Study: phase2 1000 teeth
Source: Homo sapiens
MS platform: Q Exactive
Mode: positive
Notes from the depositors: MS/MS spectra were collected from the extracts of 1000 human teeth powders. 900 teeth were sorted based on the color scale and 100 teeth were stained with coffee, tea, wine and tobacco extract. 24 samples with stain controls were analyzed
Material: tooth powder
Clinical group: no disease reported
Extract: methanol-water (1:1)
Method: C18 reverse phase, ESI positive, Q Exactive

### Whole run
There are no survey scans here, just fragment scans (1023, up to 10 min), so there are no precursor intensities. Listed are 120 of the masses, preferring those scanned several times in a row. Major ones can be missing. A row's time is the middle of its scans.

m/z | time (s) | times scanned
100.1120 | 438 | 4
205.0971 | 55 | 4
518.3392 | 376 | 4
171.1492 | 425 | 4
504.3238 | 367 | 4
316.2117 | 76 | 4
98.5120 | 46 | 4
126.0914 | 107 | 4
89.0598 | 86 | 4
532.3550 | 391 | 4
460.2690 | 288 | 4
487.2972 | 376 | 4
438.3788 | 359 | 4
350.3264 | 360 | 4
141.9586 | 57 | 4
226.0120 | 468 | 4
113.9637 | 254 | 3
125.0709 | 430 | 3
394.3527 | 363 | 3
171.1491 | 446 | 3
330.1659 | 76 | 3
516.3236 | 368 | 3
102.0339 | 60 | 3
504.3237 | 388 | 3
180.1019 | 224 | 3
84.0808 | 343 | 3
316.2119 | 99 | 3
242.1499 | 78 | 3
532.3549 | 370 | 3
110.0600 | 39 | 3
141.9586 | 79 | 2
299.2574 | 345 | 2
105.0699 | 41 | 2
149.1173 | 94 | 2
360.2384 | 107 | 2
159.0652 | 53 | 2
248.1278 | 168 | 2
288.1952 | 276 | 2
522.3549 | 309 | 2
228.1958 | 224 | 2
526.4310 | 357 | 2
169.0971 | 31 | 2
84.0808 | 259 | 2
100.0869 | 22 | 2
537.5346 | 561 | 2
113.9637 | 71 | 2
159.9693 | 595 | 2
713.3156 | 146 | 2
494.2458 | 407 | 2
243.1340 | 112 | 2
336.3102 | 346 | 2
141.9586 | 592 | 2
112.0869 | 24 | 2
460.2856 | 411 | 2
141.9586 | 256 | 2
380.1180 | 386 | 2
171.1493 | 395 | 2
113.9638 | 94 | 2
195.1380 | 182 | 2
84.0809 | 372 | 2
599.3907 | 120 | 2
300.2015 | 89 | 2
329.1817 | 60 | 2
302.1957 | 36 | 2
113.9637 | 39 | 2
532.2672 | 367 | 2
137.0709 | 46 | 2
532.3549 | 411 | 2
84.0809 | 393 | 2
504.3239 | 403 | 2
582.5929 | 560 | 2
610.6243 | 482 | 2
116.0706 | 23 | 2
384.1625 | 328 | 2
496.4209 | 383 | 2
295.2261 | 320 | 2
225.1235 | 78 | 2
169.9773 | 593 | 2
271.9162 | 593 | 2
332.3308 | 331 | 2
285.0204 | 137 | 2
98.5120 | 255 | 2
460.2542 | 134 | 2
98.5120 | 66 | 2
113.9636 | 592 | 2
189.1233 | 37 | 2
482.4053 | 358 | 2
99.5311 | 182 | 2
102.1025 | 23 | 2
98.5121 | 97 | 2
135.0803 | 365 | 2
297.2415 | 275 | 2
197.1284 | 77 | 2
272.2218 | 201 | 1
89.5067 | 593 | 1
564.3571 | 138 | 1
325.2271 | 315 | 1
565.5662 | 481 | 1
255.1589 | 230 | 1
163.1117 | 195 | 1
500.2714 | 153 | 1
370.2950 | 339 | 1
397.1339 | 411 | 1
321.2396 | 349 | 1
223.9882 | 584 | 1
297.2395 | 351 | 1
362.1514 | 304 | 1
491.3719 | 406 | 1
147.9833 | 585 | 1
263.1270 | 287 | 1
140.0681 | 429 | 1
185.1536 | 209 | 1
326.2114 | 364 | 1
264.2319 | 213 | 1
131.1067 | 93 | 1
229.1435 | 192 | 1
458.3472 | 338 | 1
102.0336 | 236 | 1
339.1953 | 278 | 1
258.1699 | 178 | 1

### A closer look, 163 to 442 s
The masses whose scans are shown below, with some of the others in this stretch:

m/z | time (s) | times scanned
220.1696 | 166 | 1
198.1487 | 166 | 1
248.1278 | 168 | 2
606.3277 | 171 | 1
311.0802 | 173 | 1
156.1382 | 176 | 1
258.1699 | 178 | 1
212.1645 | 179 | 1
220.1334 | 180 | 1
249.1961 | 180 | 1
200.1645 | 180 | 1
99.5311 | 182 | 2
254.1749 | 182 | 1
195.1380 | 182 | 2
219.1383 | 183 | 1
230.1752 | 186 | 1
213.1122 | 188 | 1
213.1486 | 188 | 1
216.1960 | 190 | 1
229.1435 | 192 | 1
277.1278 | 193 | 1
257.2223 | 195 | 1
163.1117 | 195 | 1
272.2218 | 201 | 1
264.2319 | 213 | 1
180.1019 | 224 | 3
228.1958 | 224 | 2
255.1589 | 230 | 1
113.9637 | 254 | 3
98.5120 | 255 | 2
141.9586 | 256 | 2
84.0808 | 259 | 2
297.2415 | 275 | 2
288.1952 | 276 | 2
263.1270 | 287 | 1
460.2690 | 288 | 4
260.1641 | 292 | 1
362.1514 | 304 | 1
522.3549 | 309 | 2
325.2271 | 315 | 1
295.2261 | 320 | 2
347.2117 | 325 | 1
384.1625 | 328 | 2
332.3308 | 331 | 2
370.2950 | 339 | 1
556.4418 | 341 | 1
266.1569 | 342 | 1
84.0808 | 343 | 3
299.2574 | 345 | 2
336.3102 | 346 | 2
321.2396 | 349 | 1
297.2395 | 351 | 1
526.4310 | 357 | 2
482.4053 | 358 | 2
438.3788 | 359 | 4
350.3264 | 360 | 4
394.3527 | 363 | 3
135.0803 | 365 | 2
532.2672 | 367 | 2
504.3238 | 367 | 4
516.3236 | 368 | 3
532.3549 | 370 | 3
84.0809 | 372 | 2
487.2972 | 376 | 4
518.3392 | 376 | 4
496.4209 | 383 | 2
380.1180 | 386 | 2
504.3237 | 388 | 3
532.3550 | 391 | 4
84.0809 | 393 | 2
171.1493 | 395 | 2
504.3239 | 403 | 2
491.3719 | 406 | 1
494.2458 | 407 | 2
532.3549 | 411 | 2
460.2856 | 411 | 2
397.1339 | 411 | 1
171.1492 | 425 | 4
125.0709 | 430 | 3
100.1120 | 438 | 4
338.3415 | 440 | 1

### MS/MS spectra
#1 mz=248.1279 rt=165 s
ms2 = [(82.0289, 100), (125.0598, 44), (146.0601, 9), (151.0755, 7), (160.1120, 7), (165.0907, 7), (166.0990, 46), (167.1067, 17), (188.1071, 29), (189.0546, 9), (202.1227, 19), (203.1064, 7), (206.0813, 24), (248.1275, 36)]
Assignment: Ion C14H18NO3+, likely [M+H]+ of C14H17NO3; structure open. (p = 0.95).
Peak assignments:
82.0289: C4H4NO+ (C10H14O2 lost)
125.0598: C7H9O2+ (C7H9NO lost)
146.0601: C9H8NO+ (C5H10O2 lost)
151.0755: C9H11O2+ (C5H7NO lost)
160.1120: C11H14N+ (C3H4O3 lost)
165.0907: C10H13O2+ (C4H5NO lost)
166.0990: C10H14O2+•
167.1067: C10H15O2+ (C4H3NO lost)
188.1071: C12H14NO+ (C2H4O2 lost)
189.0546: C11H9O3+ (C3H9N lost)
202.1227: C13H16NO+ (CH2O2 lost)
203.1064: C13H15O2+ (CH3NO lost)
206.0813: C11H12NO3+ (C3H6 lost)
248.1275: C14H18NO3+ (precursor)

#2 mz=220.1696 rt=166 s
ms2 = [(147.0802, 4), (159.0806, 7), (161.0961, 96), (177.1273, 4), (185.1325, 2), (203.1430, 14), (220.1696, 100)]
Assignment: Composition C14H22NO+; not identified further. (p = 1.00).
Peak assignments:
161.0961: C11H13O+ (C3H9N lost)
203.1430: C14H19O+ (NH3 lost)
220.1696: C14H22NO+ (precursor)

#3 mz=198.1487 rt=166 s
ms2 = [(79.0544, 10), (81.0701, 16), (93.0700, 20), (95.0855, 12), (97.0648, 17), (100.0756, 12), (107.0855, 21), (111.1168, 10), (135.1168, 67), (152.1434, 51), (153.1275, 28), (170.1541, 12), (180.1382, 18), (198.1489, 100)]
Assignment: Composition C11H20NO2+; not identified further. (p = 1.00).
Peak assignments:
79.0544: C6H7+ (C5H13NO2 lost)
81.0701: C6H9+ (C5H11NO2 lost)
93.0700: C7H9+ (C4H11NO2 lost)
95.0855: C7H11+ (C4H9NO2 lost)
97.0648: C6H9O+ (C5H11NO lost)
100.0756: C5H10NO+ (C6H10O lost)
107.0855: C8H11+ (C3H9NO2 lost)
111.1168: C8H15+ (C3H5NO2 lost)
135.1168: C10H15+ (CH5NO2 lost)
152.1434: C10H18N+ (CH2O2 lost)
153.1275: C10H17O+ (CH3NO lost)
170.1541: C10H20NO+ (CO lost)
180.1382: C11H18NO+ (H2O lost)
198.1489: C11H20NO2+ (precursor)

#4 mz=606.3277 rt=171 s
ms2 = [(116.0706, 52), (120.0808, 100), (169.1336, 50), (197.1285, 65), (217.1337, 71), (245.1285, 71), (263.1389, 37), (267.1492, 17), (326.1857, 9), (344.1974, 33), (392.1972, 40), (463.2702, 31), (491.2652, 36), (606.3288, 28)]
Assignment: Ion C33H44N5O6+, likely [M+H]+ of C33H43N5O6; structure open. (p = 1.00).
Peak assignments:
116.0706: C5H10NO2+
120.0808: C8H10N+
169.1336: C9H17N2O+
197.1285: C10H17N2O2+
217.1337: C13H17N2O+
245.1285: C14H17N2O2+
263.1389: C14H19N2O3+
267.1492: C17H19N2O+
326.1857: C19H24N3O2+
344.1974: C19H26N3O3+
392.1972: C23H26N3O3+
463.2702: C27H35N4O3+ (C6H9NO3 lost)
491.2652: C28H35N4O4+ (C5H9NO2 lost)
606.3288: C33H44N5O6+ (precursor)
Possible structures for C33H43N5O6 [M+H]+ (probability):
CC(C)C(N)C(=O)N1CCCC1C(=O)NC(Cc1ccccc1)C(=O)NC(Cc1ccccc1)C(=O)N1CCCC1C(=O)O (in silico) 0.22
other 0.78

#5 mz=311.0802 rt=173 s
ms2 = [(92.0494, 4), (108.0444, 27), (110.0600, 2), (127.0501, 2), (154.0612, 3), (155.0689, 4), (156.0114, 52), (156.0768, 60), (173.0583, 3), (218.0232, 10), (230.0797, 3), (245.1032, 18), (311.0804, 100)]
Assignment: [M+H]+ of Sulfadimethoxine (C12H14N4O4S); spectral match. COc1cc(NS(=O)(=O)c2ccc(N)cc2)nc(OC)n1.
Peak assignments:
92.0494: C6H6N+ (*c1ccc(N)cc1)
108.0444: C6H6NO+
110.0600: C6H8NO+
127.0501: C5H7N2O2+ (C7H8N2O2S lost)
154.0612: C6H8N3O2+ (*Nc1cc(OC)nc(OC)n1)
156.0114: C6H6NO2S+ (*S(=O)(=O)c1ccc(N)cc1)
156.0768: C6H10N3O2+ (*Nc1cc(OC)nc(OC)n1)
218.0232: C6H8N3O4S+ (*S(=O)(=O)Nc1cc(OC)nc(OC)n1)
245.1032: C12H13N4O2+ (H2O2S lost)
311.0804: C12H15N4O4S+ (precursor)

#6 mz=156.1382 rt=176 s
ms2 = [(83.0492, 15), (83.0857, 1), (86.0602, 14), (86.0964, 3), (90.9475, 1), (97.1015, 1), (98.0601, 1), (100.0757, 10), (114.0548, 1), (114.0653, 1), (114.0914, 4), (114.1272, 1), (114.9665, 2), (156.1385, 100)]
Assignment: Ion C9H18NO+, likely [M+H]+ of C9H17NO; structure open. (p = 0.97).
Peak assignments:
83.0492: C5H7O+ (C4H11N lost)
83.0857: C6H11+ (C3H7NO lost)
86.0602: C4H8NO+ (C5H10 lost)
86.0964: C5H12N+ (C4H6O lost)
97.1015: C7H13+ (C2H5NO lost)
98.0601: C5H8NO+ (C4H10 lost)
100.0757: C5H10NO+ (C4H8 lost)
114.0914: C6H12NO+ (C3H6 lost)
114.1272: C7H16N+ (C2H2O lost)
156.1385: C9H18NO+ (precursor)
Possible structures for C9H17NO [M+H]+ (probability):
3-methyl-N-(2-methylpropyl)but-2-enamide, CC(C)=CC(=O)NCC(C)C 0.34
N-pentylbut-2-enamide, CC=CC(=O)NCCCCC 0.13
other 0.53

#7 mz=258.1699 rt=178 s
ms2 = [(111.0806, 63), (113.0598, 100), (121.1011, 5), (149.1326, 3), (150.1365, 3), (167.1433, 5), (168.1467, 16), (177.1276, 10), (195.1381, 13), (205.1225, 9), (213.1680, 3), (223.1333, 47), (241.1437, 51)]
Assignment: Composition C13H24NO4+; not identified further. (p = 1.00).
Peak assignments:
111.0806: C7H11O+ (C6H13NO3 lost)
113.0598: C6H9O2+ (C7H15NO2 lost)
121.1011: C9H13+ (C4H11NO4 lost)
167.1433: C11H19O+ (C2H5NO3 lost)
177.1276: C12H17O+
195.1381: C12H19O2+ (CH5NO2 lost)
205.1225: C13H17O2+ (2 H2O + NH3 lost)
223.1333: C13H19O3+ (H2O + NH3 lost)
241.1437: C13H21O4+ (NH3 lost)

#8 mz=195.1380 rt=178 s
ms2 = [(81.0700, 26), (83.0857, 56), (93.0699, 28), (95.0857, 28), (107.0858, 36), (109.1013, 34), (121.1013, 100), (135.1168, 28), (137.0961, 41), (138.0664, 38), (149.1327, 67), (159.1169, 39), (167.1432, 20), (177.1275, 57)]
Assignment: Composition C12H19O2+; not identified further. (p = 1.00).
Peak assignments:
81.0700: C6H9+ (C6H10O2 lost)
83.0857: C6H11+ (C6H8O2 lost)
93.0699: C7H9+ (C5H10O2 lost)
95.0857: C7H11+ (C5H8O2 lost)
107.0858: C8H11+ (C4H8O2 lost)
109.1013: C8H13+ (C4H6O2 lost)
121.1013: C9H13+ (C3H6O2 lost)
135.1168: C10H15+ (C2H4O2 lost)
137.0961: C9H13O+ (C3H6O lost)
149.1327: C11H17+ (CH2O2 lost)
159.1169: C12H15+ (2 H2O lost)
167.1432: C11H19O+ (CO lost)
177.1275: C12H17O+ (H2O lost)

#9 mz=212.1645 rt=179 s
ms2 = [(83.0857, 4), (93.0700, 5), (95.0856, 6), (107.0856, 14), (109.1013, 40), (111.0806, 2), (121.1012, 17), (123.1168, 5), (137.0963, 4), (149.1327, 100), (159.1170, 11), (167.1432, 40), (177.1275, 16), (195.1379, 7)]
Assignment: Composition C12H22NO2+; not identified further. (p = 1.00).
Peak assignments:
93.0700: C7H9+ (C5H13NO2 lost)
95.0856: C7H11+ (C5H11NO2 lost)
107.0856: C8H11+ (C4H11NO2 lost)
109.1013: C8H13+ (C4H9NO2 lost)
121.1012: C9H13+ (C3H9NO2 lost)
123.1168: C9H15+ (C3H7NO2 lost)
137.0963: C9H13O+ (C3H9NO lost)
149.1327: C11H17+ (CH5NO2 lost)
159.1170: C12H15+ (2 H2O + NH3 lost)
167.1432: C11H19O+ (CH3NO lost)
177.1275: C12H17O+ (H2O + NH3 lost)
195.1379: C12H19O2+ (NH3 lost)

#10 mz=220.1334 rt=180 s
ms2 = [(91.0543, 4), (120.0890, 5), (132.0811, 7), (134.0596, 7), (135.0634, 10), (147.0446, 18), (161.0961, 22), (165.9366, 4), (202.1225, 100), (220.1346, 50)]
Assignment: Ion C13H18NO2+, likely [M+H]+ of C13H17NO2; structure open. (p = 0.89).
Peak assignments:
91.0543: C7H7+ (C6H11NO2 lost)
132.0811: C9H10N+ (C4H8O2 lost)
134.0596: C8H8NO+ (C5H10O lost)
147.0446: C9H7O2+ (C4H11N lost)
161.0961: C11H13O+ (C2H5NO lost)
202.1225: C13H16NO+ (H2O lost)
220.1346: C13H18NO2+ (precursor)
Possible structures for C13H17NO2 [M+H]+ (probability):
N-[4-(2-methylpropyl)phenyl]-2-oxopropanamide, CC(=O)C(=O)Nc1ccc(CC(C)C)cc1 0.13
other 0.87

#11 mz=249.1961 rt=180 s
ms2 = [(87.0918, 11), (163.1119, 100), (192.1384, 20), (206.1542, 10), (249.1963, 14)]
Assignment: Composition C15H25N2O+; not identified further. (p = 0.97).
Peak assignments:
87.0918: C4H11N2+ (C11H14O lost)
163.1119: C11H15O+ (C4H10N2 lost)
192.1384: C12H18NO+ (C3H7N lost)
206.1542: C13H20NO+ (C2H5N lost)
249.1963: C15H25N2O+ (precursor)

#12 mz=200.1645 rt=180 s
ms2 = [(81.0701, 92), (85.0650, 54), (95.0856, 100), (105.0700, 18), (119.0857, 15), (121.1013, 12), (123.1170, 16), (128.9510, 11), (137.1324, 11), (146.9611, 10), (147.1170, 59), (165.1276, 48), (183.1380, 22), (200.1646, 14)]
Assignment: Composition C11H22NO2+; not identified further. (p = 0.96).
Peak assignments:
81.0701: C6H9+ (C5H13NO2 lost)
85.0650: C5H9O+ (C6H13NO lost)
95.0856: C7H11+ (C4H11NO2 lost)
105.0700: C8H9+
119.0857: C9H11+
121.1013: C9H13+
123.1170: C9H15+ (C2H7NO2 lost)
137.1324: C10H17+ (CH5NO2 lost)
147.1170: C11H15+ (2 H2O + NH3 lost)
165.1276: C11H17O+ (H2O + NH3 lost)
183.1380: C11H19O2+ (NH3 lost)
200.1646: C11H22NO2+ (precursor)

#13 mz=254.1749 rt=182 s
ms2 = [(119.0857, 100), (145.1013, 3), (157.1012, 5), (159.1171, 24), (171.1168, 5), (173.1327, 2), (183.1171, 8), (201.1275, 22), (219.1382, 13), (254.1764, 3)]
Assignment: Ion C14H24NO3+, likely [M+NH4]+ of C14H20O3; structure open. (p = 0.96).
Peak assignments:
119.0857: C9H11+ (C5H13NO3 lost)
157.1012: C12H13+
159.1171: C12H15+
171.1168: C13H15+
183.1171: C14H15+
201.1275: C14H17O+ (2 H2O + NH3 lost)
219.1382: C14H19O2+ (H2O + NH3 lost)
254.1764: C14H24NO3+ (precursor)

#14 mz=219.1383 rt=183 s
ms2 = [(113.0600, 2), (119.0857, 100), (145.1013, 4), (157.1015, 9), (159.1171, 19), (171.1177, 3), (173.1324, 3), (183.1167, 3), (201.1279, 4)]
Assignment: Appears at about the same time as scan 13, and together they fit one molecule, C14H20O3, as [M+NH4]+ there and [M+H-H2O]+ here. The ion is then C14H19O2+.
Peak assignments:
119.0857: C9H11+ (C5H8O2 lost)
157.1015: C12H13+ (C2H6O2 lost)
159.1171: C12H15+ (C2H4O2 lost)

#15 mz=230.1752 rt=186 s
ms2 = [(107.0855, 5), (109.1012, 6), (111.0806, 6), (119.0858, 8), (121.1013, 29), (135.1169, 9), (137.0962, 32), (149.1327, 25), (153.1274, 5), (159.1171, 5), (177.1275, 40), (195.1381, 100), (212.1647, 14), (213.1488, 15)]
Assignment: Ion C12H24NO3+, likely [M+NH4]+ of C12H20O3; structure open. (p = 0.97).
Peak assignments:
107.0855: C8H11+
109.1012: C8H13+ (C4H11NO3 lost)
111.0806: C7H11O+ (C5H13NO2 lost)
119.0858: C9H11+
121.1013: C9H13+
135.1169: C10H15+
137.0962: C9H13O+
149.1327: C11H17+
153.1274: C10H17O+ (C2H7NO2 lost)
159.1171: C12H15+
177.1275: C12H17O+ (2 H2O + NH3 lost)
195.1381: C12H19O2+ (H2O + NH3 lost)
212.1647: C12H22NO2+ (H2O lost)
213.1488: C12H21O3+ (NH3 lost)

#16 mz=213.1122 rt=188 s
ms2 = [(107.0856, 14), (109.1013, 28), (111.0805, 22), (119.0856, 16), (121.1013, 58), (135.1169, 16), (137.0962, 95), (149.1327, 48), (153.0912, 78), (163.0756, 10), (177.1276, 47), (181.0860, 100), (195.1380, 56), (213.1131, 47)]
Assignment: Composition C11H17O4+; not identified further. (p = 0.93).
Peak assignments:
107.0856: C8H11+ (C3H6O4 lost)
109.1013: C8H13+ (C3H4O4 lost)
111.0805: C7H11O+ (C4H6O3 lost)
119.0856: C9H11+ (C2H6O4 lost)
121.1013: C9H13+ (C2H4O4 lost)
135.1169: C10H15+ (CH2O4 lost)
137.0962: C9H13O+ (C2H4O3 lost)
153.0912: C9H13O2+ (C2H4O2 lost)
163.0756: C10H11O2+
181.0860: C10H13O3+ (CH4O lost)
213.1131: C11H17O4+ (precursor)

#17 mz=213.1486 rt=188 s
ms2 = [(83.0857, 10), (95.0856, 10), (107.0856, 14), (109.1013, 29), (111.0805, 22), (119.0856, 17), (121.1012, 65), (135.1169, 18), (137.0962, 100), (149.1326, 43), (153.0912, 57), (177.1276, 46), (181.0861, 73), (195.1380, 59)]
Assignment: Appears at about the same time as scan 15, and the two masses fit one molecule, C12H20O3, as [M+NH4]+ there and [M+H]+ here. So this ion is probably C12H21O3+.
Peak assignments:
83.0857: C6H11+ (C6H10O3 lost)
95.0856: C7H11+ (C5H10O3 lost)
107.0856: C8H11+ (C4H10O3 lost)
109.1013: C8H13+ (C4H8O3 lost)
111.0805: C7H11O+ (C5H10O2 lost)
119.0856: C9H11+
121.1012: C9H13+ (C3H8O3 lost)
135.1169: C10H15+ (C2H6O3 lost)
137.0962: C9H13O+ (C3H8O2 lost)
149.1326: C11H17+ (CH2O2 + H2O lost)
153.0912: C9H13O2+ (C3H8O lost)
177.1276: C12H17O+ (2 H2O lost)
195.1380: C12H19O2+ (H2O lost)

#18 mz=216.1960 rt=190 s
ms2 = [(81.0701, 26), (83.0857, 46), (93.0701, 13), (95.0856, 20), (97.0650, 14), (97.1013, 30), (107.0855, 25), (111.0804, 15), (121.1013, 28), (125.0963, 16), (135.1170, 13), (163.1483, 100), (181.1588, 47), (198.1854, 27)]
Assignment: Composition C12H26NO2+; not identified further. (p = 1.00).
Peak assignments:
81.0701: C6H9+
83.0857: C6H11+ (C6H15NO2 lost)
93.0701: C7H9+
95.0856: C7H11+
97.0650: C6H9O+
97.1013: C7H13+ (C5H13NO2 lost)
107.0855: C8H11+
111.0804: C7H11O+
121.1013: C9H13+
135.1170: C10H15+
163.1483: C12H19+ (2 H2O + NH3 lost)
181.1588: C12H21O+ (H2O + NH3 lost)
198.1854: C12H24NO+ (H2O lost)

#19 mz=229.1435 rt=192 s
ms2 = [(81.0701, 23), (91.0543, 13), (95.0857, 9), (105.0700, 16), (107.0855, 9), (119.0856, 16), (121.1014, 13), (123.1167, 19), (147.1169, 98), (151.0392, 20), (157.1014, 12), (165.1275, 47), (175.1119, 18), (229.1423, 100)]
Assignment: Tentative: FA 12:2;O2 (C12H20O4, [M+H]+).
Peak assignments:
81.0701: C6H9+ (C6H12O4 lost)
91.0543: C7H7+
95.0857: C7H11+ (C5H10O4 lost)
105.0700: C8H9+
107.0855: C8H11+ (C4H10O4 lost)
119.0856: C9H11+
121.1014: C9H13+ (C3H8O4 lost)
123.1167: C9H15+ (C3H6O4 lost)
147.1169: C11H15+
157.1014: C12H13+
165.1275: C11H17O+ (CH2O2 + H2O lost)
175.1119: C12H15O+ (3 H2O lost)
229.1423: C12H21O4+ (precursor)

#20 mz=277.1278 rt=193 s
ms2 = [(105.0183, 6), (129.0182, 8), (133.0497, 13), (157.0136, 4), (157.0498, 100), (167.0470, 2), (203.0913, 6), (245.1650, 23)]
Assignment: Neutral formula C12H20O7 ([M+H]+); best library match Triethyl citrate, SMILES CCOC(=O)CC(O)(CC(=O)OCC)C(=O)OCC.
Peak assignments:
105.0183: C3H5O4+ (C9H16O3 lost)
129.0182: C5H5O4+ (C7H16O3 lost)
133.0497: C5H9O4+ (C7H12O3 lost)
157.0498: C7H9O4+ (C5H12O3 lost)
203.0913: C9H15O5+ (C3H6O2 lost)

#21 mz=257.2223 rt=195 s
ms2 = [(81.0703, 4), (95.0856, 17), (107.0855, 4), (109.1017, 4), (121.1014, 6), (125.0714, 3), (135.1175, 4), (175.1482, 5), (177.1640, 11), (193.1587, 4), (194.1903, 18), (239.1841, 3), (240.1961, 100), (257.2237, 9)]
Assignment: Ion C14H29N2O2+, likely [M+H]+ of C14H28N2O2; structure open. (p = 0.78).
Peak assignments:
81.0703: C6H9+ (C8H20N2O2 lost)
95.0856: C7H11+ (C7H18N2O2 lost)
109.1017: C8H13+ (C6H16N2O2 lost)
121.1014: C9H13+
135.1175: C10H15+
175.1482: C13H19+
177.1640: C13H21+
194.1903: C13H24N+ (CH5NO2 lost)
240.1961: C14H26NO2+ (NH3 lost)
257.2237: C14H29N2O2+ (precursor)
Possible structures (probability):
tetradecanediamide, NC(=O)CCCCCCCCCCCCC(N)=O as [M+H]+ 0.44
13-cyanotridecanoic acid, N#CCCCCCCCCCCCCC(=O)O as [M+NH4]+ 0.07
other 0.49

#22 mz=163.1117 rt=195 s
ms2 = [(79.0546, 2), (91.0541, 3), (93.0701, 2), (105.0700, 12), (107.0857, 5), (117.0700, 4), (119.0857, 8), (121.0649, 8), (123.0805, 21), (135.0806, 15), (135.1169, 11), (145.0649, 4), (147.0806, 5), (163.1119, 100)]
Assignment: Composition C11H15O+; not identified further. May be an in-source fragment. (p = 1.00).
Peak assignments:
79.0546: C6H7+ (C5H8O lost)
91.0541: C7H7+ (C4H8O lost)
93.0701: C7H9+ (C4H6O lost)
105.0700: C8H9+ (C3H6O lost)
107.0857: C8H11+ (C3H4O lost)
117.0700: C9H9+ (C2H6O lost)
119.0857: C9H11+ (C2H4O lost)
121.0649: C8H9O+ (C3H6 lost)
123.0805: C8H11O+ (C3H4 lost)
135.0806: C9H11O+ (C2H4 lost)
135.1169: C10H15+ (CO lost)
147.0806: C10H11O+ (CH4 lost)
163.1119: C11H15O+ (precursor)

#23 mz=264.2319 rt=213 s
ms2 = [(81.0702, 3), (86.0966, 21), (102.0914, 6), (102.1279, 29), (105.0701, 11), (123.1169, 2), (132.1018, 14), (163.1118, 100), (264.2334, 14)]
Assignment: Composition C17H30NO+; not identified further. (p = 0.99).
Peak assignments:
86.0966: C5H12N+ (C12H18O lost)
102.0914: C5H12NO+ (C12H18 lost)
102.1279: C6H16N+ (C11H14O lost)
105.0701: C8H9+ (C9H21NO lost)
163.1118: C11H15O+ (C6H15N lost)
264.2334: C17H30NO+ (precursor)

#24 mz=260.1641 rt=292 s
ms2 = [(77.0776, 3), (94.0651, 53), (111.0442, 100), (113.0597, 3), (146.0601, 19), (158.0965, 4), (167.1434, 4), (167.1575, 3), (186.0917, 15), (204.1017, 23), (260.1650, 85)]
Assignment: Composition C16H22NO2+; not identified further. (p = 0.99). Class: Benzene and substituted derivatives.
Peak assignments:
94.0651: C6H8N+ (C10H14O2 lost)
111.0442: C6H7O2+ (C10H15N lost)
146.0601: C9H8NO+ (C7H14O lost)
158.0965: C11H12N+ (C5H10O2 lost)
186.0917: C12H12NO+ (C4H10O lost)
204.1017: C12H14NO2+ (C4H8 lost)
260.1650: C16H22NO2+ (precursor)

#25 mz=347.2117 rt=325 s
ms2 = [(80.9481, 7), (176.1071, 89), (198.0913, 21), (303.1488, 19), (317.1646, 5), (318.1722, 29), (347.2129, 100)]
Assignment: Ion C23H27N2O+, likely [M+H]+ of C23H26N2O; structure open. (p = 0.99).
Peak assignments:
176.1071: C11H14NO+ (C12H13N lost)
198.0913: C13H12NO+ (C10H15N lost)
303.1488: C20H19N2O+ (C3H8 lost)
317.1646: C21H21N2O+ (C2H6 lost)
318.1722: C21H22N2O+•
347.2129: C23H27N2O+ (precursor)

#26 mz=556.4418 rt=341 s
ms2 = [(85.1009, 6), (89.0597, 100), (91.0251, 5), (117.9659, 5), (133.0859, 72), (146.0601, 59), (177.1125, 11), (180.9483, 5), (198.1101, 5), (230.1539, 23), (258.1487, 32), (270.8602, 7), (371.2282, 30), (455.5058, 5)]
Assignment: Composition C28H62NO9+; not identified further. (p = 1.00).
Peak assignments:
85.1009: C6H13+
89.0597: C4H9O2+
133.0859: C6H13O3+
177.1125: C8H17O4+
230.1539: C15H20NO+
371.2282: C16H35O9+ (C12H27N lost)

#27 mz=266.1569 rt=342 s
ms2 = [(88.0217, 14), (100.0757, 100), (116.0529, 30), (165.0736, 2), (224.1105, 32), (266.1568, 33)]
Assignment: Ion C15H24NOS+, likely [M+H]+ of C15H23NOS; structure open. (p = 0.74).
Peak assignments:
88.0217: C3H6NS+ (C12H18O lost)
100.0757: C5H10NO+ (C10H14S lost)
116.0529: C5H10NS+ (C10H14O lost)
224.1105: C12H18NOS+ (C3H6 lost)
266.1568: C15H24NOS+ (precursor)

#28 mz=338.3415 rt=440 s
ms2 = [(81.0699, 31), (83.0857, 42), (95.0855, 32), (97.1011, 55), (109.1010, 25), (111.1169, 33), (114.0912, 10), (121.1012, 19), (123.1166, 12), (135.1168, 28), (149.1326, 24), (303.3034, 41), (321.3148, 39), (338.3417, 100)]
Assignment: Lipid FA 22:1 amide (C22H43NO, [M+H]+); chains and positions are not fixed. (p = 0.96).
Peak assignments:
81.0699: C6H9+
83.0857: C6H11+
95.0855: C7H11+
97.1011: C7H13+
109.1010: C8H13+
111.1169: C8H15+
114.0912: C6H12NO+
121.1012: C9H13+
123.1166: C9H15+
135.1168: C10H15+
149.1326: C11H17+
321.3148: C22H41O+ (NH3 lost)
338.3417: C22H44NO+ (precursor)

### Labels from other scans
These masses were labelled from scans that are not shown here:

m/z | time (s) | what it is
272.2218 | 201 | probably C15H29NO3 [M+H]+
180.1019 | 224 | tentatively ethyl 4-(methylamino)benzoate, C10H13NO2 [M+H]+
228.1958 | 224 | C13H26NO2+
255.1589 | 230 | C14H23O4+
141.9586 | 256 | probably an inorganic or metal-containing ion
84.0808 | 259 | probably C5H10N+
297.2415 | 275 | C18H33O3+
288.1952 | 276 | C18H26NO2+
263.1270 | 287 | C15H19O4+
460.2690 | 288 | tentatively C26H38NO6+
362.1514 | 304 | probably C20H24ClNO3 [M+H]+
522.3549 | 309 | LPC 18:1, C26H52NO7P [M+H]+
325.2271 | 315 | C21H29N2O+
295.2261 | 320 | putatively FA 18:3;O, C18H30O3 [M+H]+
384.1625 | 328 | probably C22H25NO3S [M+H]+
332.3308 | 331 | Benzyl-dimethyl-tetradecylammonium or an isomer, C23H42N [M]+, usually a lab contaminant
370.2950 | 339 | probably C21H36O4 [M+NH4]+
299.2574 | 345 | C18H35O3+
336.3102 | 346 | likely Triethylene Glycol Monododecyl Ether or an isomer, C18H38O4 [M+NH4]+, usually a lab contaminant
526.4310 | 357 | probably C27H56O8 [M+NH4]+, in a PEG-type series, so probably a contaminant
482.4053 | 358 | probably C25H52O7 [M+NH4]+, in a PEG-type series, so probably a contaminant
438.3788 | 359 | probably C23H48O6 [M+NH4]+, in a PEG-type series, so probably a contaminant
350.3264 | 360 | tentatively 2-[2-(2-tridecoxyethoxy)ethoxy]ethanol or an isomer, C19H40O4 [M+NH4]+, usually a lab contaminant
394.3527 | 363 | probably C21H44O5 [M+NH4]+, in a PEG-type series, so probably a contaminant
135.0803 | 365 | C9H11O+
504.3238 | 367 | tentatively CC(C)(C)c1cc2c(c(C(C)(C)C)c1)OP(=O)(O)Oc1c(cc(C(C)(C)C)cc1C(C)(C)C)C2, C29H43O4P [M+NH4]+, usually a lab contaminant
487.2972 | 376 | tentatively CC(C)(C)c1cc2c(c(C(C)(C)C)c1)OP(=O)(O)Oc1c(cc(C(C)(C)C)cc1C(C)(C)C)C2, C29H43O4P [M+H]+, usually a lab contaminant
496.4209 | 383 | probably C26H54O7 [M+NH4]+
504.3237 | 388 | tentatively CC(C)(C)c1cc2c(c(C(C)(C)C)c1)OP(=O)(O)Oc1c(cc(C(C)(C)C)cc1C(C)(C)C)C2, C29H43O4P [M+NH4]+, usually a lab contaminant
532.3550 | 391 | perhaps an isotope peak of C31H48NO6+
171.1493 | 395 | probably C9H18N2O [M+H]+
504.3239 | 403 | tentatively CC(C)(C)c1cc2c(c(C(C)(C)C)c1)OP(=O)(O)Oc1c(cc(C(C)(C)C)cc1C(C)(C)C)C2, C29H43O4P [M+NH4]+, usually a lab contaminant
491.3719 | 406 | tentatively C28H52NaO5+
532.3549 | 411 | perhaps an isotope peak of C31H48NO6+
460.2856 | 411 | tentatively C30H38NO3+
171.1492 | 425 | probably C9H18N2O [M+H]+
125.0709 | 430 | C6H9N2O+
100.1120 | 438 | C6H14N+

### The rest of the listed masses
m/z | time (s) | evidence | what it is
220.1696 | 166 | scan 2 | C14H22NO+
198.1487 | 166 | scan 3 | C11H20NO2+
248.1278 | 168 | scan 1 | probably C14H17NO3 [M+H]+
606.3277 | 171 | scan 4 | probably C33H43N5O6 [M+H]+
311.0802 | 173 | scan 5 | putatively Sulfadimethoxine, C12H14N4O4S [M+H]+, often an added standard
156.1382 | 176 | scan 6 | probably C9H17NO [M+H]+
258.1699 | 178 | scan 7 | C13H24NO4+
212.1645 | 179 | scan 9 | C12H22NO2+
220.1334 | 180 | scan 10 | probably C13H17NO2 [M+H]+
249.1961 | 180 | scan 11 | C15H25N2O+
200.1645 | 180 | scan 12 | C11H22NO2+
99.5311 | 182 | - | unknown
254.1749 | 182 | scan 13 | probably C14H20O3 [M+NH4]+
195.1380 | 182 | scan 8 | C12H19O2+
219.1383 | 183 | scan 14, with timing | probably [M+H-H2O]+ of the molecule that gives 254.1749 (C14H20O3)
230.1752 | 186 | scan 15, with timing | probably [M+NH4]+ of the molecule that gives 213.1486 (C12H20O3)
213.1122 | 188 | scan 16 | C11H17O4+
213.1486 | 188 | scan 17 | probably C12H20O3 [M+H]+
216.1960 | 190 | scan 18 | C12H26NO2+
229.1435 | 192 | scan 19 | tentatively FA 12:2;O2 or an isomer, C12H20O4 [M+H]+
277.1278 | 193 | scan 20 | putatively Triethyl citrate, C12H20O7 [M+H]+, usually a lab contaminant
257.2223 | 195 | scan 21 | probably C14H28N2O2 [M+H]+
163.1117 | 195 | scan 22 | C11H15O+
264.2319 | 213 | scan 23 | C17H30NO+
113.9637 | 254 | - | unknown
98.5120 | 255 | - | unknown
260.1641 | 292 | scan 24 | C16H22NO2+
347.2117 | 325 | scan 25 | probably C23H26N2O [M+H]+
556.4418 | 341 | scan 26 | C28H62NO9+, in a PEG-type series, so probably a contaminant
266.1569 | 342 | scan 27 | probably C15H23NOS [M+H]+
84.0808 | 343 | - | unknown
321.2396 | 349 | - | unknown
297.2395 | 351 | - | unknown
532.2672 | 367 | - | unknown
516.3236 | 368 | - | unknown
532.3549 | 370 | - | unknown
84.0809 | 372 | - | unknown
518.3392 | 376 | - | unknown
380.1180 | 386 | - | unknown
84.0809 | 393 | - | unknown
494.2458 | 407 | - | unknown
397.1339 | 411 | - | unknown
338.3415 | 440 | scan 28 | FA 22:1 amide, C22H43NO [M+H]+, usually a lab contaminant

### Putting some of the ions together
- At 182 s, 2 masses probably come from one molecule, C14H20O3: 254.1749 [M+NH4]+ and 219.1383 [M+H-H2O]+.
- At 188 s, 2 masses probably come from one molecule, C12H20O3: 213.1486 [M+H]+ and 230.1752 [M+NH4]+.